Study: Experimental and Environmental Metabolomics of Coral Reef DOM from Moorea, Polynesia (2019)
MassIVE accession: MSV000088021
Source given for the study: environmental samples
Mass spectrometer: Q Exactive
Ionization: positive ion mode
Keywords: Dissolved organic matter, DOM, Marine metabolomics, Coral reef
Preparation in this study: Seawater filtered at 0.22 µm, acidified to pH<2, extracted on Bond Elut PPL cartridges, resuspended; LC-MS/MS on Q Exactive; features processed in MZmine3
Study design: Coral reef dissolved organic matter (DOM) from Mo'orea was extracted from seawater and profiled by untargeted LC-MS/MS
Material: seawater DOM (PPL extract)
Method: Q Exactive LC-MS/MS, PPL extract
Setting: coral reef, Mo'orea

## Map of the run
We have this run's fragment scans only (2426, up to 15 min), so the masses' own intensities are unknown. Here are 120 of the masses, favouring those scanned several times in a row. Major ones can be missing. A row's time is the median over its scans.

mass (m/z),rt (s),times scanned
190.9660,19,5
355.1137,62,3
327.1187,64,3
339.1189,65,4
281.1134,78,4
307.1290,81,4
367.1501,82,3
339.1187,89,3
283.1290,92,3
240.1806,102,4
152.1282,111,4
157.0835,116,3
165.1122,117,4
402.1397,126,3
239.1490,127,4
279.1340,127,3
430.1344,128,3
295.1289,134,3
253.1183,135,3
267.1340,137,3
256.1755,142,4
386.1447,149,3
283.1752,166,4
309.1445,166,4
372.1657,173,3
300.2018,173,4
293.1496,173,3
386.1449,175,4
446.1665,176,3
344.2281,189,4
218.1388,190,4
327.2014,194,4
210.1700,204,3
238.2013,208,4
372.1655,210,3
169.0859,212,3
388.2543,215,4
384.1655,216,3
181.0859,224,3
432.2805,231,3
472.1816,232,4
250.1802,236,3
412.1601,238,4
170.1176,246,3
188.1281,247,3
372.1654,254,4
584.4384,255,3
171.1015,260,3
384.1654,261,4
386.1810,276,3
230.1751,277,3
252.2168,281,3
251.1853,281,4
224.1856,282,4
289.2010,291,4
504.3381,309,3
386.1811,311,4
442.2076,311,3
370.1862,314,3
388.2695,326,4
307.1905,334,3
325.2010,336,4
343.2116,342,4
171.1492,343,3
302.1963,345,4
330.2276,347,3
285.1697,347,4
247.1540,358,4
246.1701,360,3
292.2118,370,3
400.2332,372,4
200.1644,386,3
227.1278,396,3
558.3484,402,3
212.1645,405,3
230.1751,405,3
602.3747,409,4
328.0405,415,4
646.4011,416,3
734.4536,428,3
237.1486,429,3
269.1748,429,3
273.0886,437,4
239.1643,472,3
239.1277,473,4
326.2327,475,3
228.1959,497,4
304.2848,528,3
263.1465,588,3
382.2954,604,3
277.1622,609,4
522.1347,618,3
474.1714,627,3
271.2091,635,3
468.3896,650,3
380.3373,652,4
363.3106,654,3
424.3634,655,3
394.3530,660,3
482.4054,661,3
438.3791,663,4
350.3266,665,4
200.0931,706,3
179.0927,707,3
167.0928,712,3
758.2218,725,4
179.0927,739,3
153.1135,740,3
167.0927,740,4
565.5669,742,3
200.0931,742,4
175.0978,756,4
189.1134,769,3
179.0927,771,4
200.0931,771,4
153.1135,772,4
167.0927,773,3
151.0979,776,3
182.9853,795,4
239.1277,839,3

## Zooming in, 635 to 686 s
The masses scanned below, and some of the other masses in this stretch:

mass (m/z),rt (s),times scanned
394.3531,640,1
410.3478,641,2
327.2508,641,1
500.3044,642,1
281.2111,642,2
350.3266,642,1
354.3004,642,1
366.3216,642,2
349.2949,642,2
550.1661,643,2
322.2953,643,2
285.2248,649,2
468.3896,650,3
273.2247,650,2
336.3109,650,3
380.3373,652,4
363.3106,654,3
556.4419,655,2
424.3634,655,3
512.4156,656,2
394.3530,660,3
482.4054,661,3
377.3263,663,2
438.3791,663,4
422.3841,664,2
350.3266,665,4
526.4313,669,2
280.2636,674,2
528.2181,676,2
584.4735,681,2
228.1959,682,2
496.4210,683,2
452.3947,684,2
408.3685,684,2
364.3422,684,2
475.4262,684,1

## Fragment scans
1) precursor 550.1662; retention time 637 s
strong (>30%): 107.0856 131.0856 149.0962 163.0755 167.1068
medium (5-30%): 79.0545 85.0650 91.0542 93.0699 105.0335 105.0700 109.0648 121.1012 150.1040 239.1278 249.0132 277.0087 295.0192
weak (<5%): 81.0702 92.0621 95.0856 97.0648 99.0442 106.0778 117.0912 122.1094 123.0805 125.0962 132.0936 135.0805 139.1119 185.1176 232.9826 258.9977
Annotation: By mass alone: 167.1068 C10H15O2+, 149.0962 C10H13O+, 131.0856 C10H11+, 121.1012 C9H13+, 109.0648 C7H9O+, 107.0856 C8H11+, 105.0700 C8H9+, 93.0699 C7H9+, 91.0542 C7H7+, 85.0650 C5H9O+, 79.0545 C6H7+. Formula candidates: C20H34NNaO13P+ 0.20.

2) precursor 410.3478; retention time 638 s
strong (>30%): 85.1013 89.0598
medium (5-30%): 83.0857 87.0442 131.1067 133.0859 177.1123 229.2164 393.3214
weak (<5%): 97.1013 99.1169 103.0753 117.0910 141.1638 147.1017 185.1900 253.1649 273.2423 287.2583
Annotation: [M+NH4]+ of C21H44O6; a weak lead is 2-[2-[2-[2-(2-undecoxyethoxy)ethoxy]ethoxy]ethoxy]ethanol, CCCCCCCCCCCOCCOCCOCCOCCOCCO or something close to it. Likely class: Organooxygen compounds.
Peak assignments:
- 393.3214 C21H45O6+
- 147.1017 C7H15O3+
- 131.1067 C7H15O2+
- 87.0442 C4H7O2+
- 85.1013 C6H13+
- 83.0857 C6H11+

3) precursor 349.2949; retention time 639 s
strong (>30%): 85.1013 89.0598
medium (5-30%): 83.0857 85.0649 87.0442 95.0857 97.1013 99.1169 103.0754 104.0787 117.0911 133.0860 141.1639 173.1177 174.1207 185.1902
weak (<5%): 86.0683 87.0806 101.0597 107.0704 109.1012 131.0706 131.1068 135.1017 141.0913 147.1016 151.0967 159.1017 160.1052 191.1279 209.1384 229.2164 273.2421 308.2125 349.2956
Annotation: Likely formula C19H40O5 ([M+H]+, ion C19H41O5+). Likely class: Organooxygen compounds.
Chance of each structure for C19H40O5 [M+H]+:
- 0.08 CCCCCCCCCCOCCOCCOCCOCC(C)O (in silico)
- 0.03 CCCCCCCCCCOCC(C)OCCOCCOCCO (in silico)
- 0.03 CCCCCCCCCCOCCOCCOCCOCCCO (in silico)
- 0.86 not listed
Peak assignments:
- 349.2956 C19H41O5+ precursor
- 273.2421 C16H33O3+
- 229.2164 C14H29O2+
- 185.1902 C12H25O+
- 173.1177 C9H17O3+
- 141.1639 C10H21+
- 117.0911 C6H13O2+
- 103.0754 C5H11O2+
- 99.1169 C7H15+
- 97.1013 C7H13+
- 95.0857 C7H11+
- 87.0442 C4H7O2+
- 85.1013 C6H13+
- 85.0649 C5H9O+
- 83.0857 C6H11+

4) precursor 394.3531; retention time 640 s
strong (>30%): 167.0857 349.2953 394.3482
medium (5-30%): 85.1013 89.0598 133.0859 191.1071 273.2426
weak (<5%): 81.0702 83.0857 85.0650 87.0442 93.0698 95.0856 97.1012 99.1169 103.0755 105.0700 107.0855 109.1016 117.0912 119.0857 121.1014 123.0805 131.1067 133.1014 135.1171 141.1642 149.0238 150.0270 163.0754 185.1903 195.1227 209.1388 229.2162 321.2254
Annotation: Precursor loses C2H7N to 349.2953. By mass alone: 141.1642 C10H21+, 133.1014 C10H13+, 133.0859 C6H13O3+, 131.1067 C7H15O2+, 121.1014 C9H13+, 119.0857 C9H11+, 117.0912 C6H13O2+, 109.1016 C8H13+, 107.0855 C8H11+, 105.0700 C8H9+, 103.0755 C5H11O2+, 99.1169 C7H15+, 95.0856 C7H11+, 93.0698 C7H9+, 89.0598 C4H9O2+, 87.0442 C4H7O2+, 85.1013 C6H13+, 85.0650 C5H9O+, 83.0857 C6H11+, 81.0702 C6H9+. Often a marker: 133.0859 (polyethylene glycol unit), 89.0598 (polyethylene glycol unit); isomers are possible.

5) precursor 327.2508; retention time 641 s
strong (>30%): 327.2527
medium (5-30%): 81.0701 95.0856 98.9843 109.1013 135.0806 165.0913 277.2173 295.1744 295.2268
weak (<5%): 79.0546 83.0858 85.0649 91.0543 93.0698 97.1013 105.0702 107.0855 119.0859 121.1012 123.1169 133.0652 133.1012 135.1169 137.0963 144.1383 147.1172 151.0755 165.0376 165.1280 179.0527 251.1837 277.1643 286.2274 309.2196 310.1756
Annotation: Ion formula C17H36NaO4+; adduct and structure open. Another ion of the same compound would help confirm this.

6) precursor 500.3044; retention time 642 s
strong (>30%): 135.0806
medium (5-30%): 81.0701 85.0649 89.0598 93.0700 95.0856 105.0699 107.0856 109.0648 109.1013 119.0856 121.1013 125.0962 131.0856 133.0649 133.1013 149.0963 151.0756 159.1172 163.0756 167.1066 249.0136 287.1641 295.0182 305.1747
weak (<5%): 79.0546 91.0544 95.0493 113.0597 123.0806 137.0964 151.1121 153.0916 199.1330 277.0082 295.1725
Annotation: Tentative composition C26H46NO6S+.
Peak assignments:
- 305.1747 C18H25O4+
- 167.1066 C10H15O2+
- 163.0756 C10H11O2+
- 159.1172 C12H15+
- 153.0916 C9H13O2+
- 151.1121 C10H15O+
- 151.0756 C9H11O2+
- 149.0963 C10H13O+
- 135.0806 C9H11O+
- 133.1013 C10H13+
- 133.0649 C9H9O+
- 131.0856 C10H11+
- 125.0962 C8H13O+
- 123.0806 C8H11O+
- 121.1013 C9H13+
- 119.0856 C9H11+
- 113.0597 C6H9O2+
- 109.1013 C8H13+
- 109.0648 C7H9O+
- 107.0856 C8H11+
- 105.0699 C8H9+
- 95.0856 C7H11+
- 93.0700 C7H9+
- 91.0544 C7H7+
- 85.0649 C5H9O+
- 81.0701 C6H9+

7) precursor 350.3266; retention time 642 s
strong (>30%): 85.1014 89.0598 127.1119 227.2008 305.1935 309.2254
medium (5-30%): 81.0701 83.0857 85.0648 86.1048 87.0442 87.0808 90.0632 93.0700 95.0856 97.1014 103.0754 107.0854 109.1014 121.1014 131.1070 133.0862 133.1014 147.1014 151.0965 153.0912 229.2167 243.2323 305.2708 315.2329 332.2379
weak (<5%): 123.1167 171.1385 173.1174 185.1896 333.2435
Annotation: Ion formula C19H44NO4+; adduct and structure open. A better scan would help confirm this.

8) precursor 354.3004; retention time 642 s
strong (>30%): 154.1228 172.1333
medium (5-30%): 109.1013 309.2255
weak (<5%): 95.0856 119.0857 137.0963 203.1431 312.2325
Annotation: [M+H]+ of C21H39NO3; a weak lead is 2-[1-[(dodecanoylamino)methyl]cyclohexyl]acetic acid, CCCCCCCCCCCC(=O)NCC1(CC(=O)O)CCCCC1 or something close to it.
Peak assignments:
- 172.1333 C9H18NO2+
- 154.1228 C9H16NO+
- 137.0963 C9H13O+
- 109.1013 C8H13+
- 95.0856 C7H11+

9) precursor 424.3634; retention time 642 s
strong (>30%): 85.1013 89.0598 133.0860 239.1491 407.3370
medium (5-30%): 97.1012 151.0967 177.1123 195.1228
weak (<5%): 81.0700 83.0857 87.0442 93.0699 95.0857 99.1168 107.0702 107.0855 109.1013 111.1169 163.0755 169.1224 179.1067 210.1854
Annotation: Likely Laureth-5, CCCCCCCCCCCCOCCOCCOCCOCCOCCO or a close isomer (C22H46O6, [M+NH4]+). Likely class: Organooxygen compounds.
Peak assignments:
- 407.3370 C22H47O6+
- 239.1491 C10H23O6+
- 195.1228 C8H19O5+
- 179.1067 C11H15O2+
- 151.0967 C6H15O4+
- 111.1169 C8H15+
- 97.1012 C7H13+
- 85.1013 C6H13+

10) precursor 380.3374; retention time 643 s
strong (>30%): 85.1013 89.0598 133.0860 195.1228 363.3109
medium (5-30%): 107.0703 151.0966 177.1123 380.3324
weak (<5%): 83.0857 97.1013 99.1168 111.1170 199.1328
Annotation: Likely 3,6,9,12-Tetraoxatetracosan-1-ol, CCCCCCCCCCCCOCCOCCOCCOCCO or a close isomer (C20H42O5, [M+NH4]+). Likely class: Organooxygen compounds.
Peak assignments:
- 363.3109 C20H43O5+
- 195.1228 C8H19O5+
- 151.0966 C6H15O4+
- 111.1170 C8H15+
- 107.0703 C4H11O3+
- 97.1013 C7H13+
- 85.1013 C6H13+

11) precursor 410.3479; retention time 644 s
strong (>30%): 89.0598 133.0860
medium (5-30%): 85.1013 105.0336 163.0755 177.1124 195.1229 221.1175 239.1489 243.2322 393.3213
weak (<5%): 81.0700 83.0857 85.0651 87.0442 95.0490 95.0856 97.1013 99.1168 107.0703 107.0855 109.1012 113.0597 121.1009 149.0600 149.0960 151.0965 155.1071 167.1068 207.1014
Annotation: [M+NH4]+ of C21H44O6; a weak lead is 2-[2-[2-[2-(2-undecoxyethoxy)ethoxy]ethoxy]ethoxy]ethanol, CCCCCCCCCCCOCCOCCOCCOCCOCCO or something close to it. Likely class: Organooxygen compounds. A better scan would help confirm this.
Peak assignments:
- 393.3213 C21H45O6+
- 239.1489 C10H23O6+
- 195.1229 C8H19O5+
- 151.0965 C6H15O4+
- 105.0336 C7H5O+
- 85.1013 C6H13+

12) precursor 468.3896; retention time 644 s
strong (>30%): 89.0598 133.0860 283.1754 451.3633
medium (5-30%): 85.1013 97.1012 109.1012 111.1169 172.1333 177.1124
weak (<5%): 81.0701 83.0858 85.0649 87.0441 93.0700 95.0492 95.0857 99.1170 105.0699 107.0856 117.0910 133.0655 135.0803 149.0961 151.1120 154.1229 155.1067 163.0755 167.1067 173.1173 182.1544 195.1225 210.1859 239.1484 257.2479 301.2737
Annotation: Likely formula C24H50O7 ([M+NH4]+, ion C24H54NO7+). Likely class: Organooxygen compounds.
Chance of each structure for C24H50O7 [M+NH4]+:
- 0.38 Hexaethylene glycol monododecyl ether, CCCCCCCCCCCCOCCOCCOCCOCCOCCOCCO
- 0.05 CCCCCCCCCCC(C)OCCOCCOCCOCCOCCOCCO (in silico)
- 0.57 not listed
Peak assignments:
- 451.3633 C24H51O7+
- 283.1754 C12H27O7+
- 257.2479 C16H33O2+
- 172.1333 C9H18NO2+
- 111.1169 C8H15+
- 109.1012 C8H13+
- 107.0856 C8H11+
- 97.1012 C7H13+
- 95.0857 C7H11+
- 85.1013 C6H13+
- 85.0649 C5H9O+
- 81.0701 C6H9+

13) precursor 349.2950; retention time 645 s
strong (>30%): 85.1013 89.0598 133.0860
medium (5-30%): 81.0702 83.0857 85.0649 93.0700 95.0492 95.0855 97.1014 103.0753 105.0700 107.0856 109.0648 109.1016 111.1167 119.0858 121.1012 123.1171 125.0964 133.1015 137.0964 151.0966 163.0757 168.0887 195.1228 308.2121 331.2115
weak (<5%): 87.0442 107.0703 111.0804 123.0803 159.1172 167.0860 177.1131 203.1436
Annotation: [M+H]+ of C19H40O5; a weak lead is 2-[2-[2-(2-undecoxyethoxy)ethoxy]ethoxy]ethanol, CCCCCCCCCCCOCCOCCOCCOCCO or something close to it.
Peak assignments:
- 195.1228 C8H19O5+
- 159.1172 C12H15+
- 151.0966 C6H15O4+
- 137.0964 C9H13O+
- 133.1015 C10H13+
- 125.0964 C8H13O+
- 123.1171 C9H15+
- 123.0803 C8H11O+
- 121.1012 C9H13+
- 119.0858 C9H11+
- 111.1167 C8H15+
- 111.0804 C7H11O+
- 109.1016 C8H13+
- 109.0648 C7H9O+
- 107.0856 C8H11+
- 107.0703 C4H11O3+
- 105.0700 C8H9+
- 103.0753 C5H11O2+
- 97.1014 C7H13+
- 95.0855 C7H11+
- 95.0492 C6H7O+
- 93.0700 C7H9+
- 87.0442 C4H7O2+
- 85.1013 C6H13+
- 85.0649 C5H9O+
- 83.0857 C6H11+
- 81.0702 C6H9+

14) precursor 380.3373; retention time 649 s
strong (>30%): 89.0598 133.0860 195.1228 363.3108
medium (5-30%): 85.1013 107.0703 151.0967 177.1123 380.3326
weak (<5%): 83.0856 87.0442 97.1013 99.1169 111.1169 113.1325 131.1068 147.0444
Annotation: Likely 3,6,9,12-Tetraoxatetracosan-1-ol, CCCCCCCCCCCCOCCOCCOCCOCCO or a close isomer (C20H42O5, [M+NH4]+). Likely class: Organooxygen compounds.
Peak assignments:
- 363.3108 C20H43O5+
- 195.1228 C8H19O5+
- 151.0967 C6H15O4+
- 111.1169 C8H15+
- 107.0703 C4H11O3+
- 85.1013 C6H13+

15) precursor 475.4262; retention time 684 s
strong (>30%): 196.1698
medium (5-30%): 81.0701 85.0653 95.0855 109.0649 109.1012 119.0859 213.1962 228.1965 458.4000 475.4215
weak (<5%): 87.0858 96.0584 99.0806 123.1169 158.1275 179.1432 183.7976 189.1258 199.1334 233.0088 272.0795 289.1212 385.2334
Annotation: Ion formula C30H55N2O2+; adduct and structure open.
Peak assignments:
- 475.4215 C30H55N2O2+ precursor
- 458.4000 C30H52NO2+
- 228.1965 C13H26NO2+
- 213.1962 C12H25N2O+
- 196.1698 C12H22NO+
- 179.1432 C12H19O+
- 123.1169 C9H15+
- 119.0859 C9H11+
- 109.1012 C8H13+
- 109.0649 C7H9O+
- 99.0806 C6H11O+
- 95.0855 C7H11+
- 85.0653 C5H9O+
- 81.0701 C6H9+

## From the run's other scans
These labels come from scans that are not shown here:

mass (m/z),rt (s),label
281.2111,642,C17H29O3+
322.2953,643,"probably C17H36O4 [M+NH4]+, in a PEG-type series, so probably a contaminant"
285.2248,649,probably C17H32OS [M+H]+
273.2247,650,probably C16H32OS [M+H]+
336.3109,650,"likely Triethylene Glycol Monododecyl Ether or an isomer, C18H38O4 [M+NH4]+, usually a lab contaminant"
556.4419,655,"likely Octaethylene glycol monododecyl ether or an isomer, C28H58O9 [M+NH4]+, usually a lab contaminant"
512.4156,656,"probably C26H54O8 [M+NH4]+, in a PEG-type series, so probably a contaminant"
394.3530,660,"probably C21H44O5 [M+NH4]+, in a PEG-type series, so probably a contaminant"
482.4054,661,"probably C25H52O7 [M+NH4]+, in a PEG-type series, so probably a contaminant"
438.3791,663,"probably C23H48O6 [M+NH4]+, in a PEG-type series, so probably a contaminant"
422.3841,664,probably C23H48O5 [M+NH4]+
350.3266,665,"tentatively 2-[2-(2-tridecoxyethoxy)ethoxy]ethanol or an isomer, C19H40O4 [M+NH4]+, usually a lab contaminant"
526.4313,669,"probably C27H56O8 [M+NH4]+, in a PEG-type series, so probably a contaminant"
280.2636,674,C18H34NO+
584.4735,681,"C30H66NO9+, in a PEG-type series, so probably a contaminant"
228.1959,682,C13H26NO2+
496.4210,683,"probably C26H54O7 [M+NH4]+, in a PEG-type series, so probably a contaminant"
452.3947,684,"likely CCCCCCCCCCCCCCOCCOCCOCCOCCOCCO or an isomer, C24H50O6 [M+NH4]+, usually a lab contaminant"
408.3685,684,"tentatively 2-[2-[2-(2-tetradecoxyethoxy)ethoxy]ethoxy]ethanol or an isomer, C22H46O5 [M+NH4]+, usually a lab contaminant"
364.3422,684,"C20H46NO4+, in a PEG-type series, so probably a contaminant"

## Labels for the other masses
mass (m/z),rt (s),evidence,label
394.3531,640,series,"likely a PEG-type polymer or detergent, one of a series 44.026 Da apart in neutral mass"
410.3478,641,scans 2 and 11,"tentatively 2-[2-[2-[2-(2-undecoxyethoxy)ethoxy]ethoxy]ethoxy]ethanol or an isomer, C21H44O6 [M+NH4]+, usually a lab contaminant"
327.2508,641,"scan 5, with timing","probably [M+Na]+ of the molecule that gives 322.2953 (C17H36O4), in a PEG-type series, so probably a contaminant"
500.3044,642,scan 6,tentatively C26H46NO6S+
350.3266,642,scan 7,"probably C19H44NO4+, in a PEG-type series, so probably a contaminant"
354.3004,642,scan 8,"tentatively 2-[1-[(dodecanoylamino)methyl]cyclohexyl]acetic acid or an isomer, C21H39NO3 [M+H]+"
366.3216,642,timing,"probably [M+NH4]+ of the molecule that gives 349.2949 (C19H40O5), usually a lab contaminant"
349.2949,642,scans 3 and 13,"tentatively 2-[2-[2-(2-undecoxyethoxy)ethoxy]ethoxy]ethanol or an isomer, C19H40O5 [M+H]+, usually a lab contaminant"
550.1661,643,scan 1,not assigned
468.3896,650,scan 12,"probably C24H50O7 [M+NH4]+, in a PEG-type series, so probably a contaminant"
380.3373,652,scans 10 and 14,"likely 3,6,9,12-Tetraoxatetracosan-1-ol or an isomer, C20H42O5 [M+NH4]+, usually a lab contaminant"
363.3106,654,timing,"probably [M+H]+ of the molecule that gives 380.3373 (likely 3,6,9,12-Tetraoxatetracosan-1-ol or an isomer), usually a lab contaminant"
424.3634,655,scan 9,"likely Laureth-5 or an isomer, C22H46O6 [M+NH4]+, usually a lab contaminant"
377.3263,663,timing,"probably [M+H]+ of the molecule that gives 394.3530 (C21H44O5), in a PEG-type series, so probably a contaminant"
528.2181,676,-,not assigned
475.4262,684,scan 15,C30H55N2O2+

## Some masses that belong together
- At 642 s, 2 masses probably come from one molecule, tentatively 2-[2-[2-(2-undecoxyethoxy)ethoxy]ethoxy]ethanol or an isomer (C19H40O5), usually a lab contaminant: 349.2949 [M+H]+ and 366.3216 [M+NH4]+.
- At 643 s, 2 masses probably come from one molecule, C17H36O4, in a PEG-type series, so probably a contaminant: 322.2953 [M+NH4]+ and 327.2508 [M+Na]+.
- At 652 s, 2 masses probably come from one molecule, likely 3,6,9,12-Tetraoxatetracosan-1-ol or an isomer (C20H42O5), usually a lab contaminant: 380.3373 [M+NH4]+ and 363.3106 [M+H]+.
- At 660 s, 2 masses probably come from one molecule, C21H44O5, in a PEG-type series, so probably a contaminant: 394.3530 [M+NH4]+ and 377.3263 [M+H]+.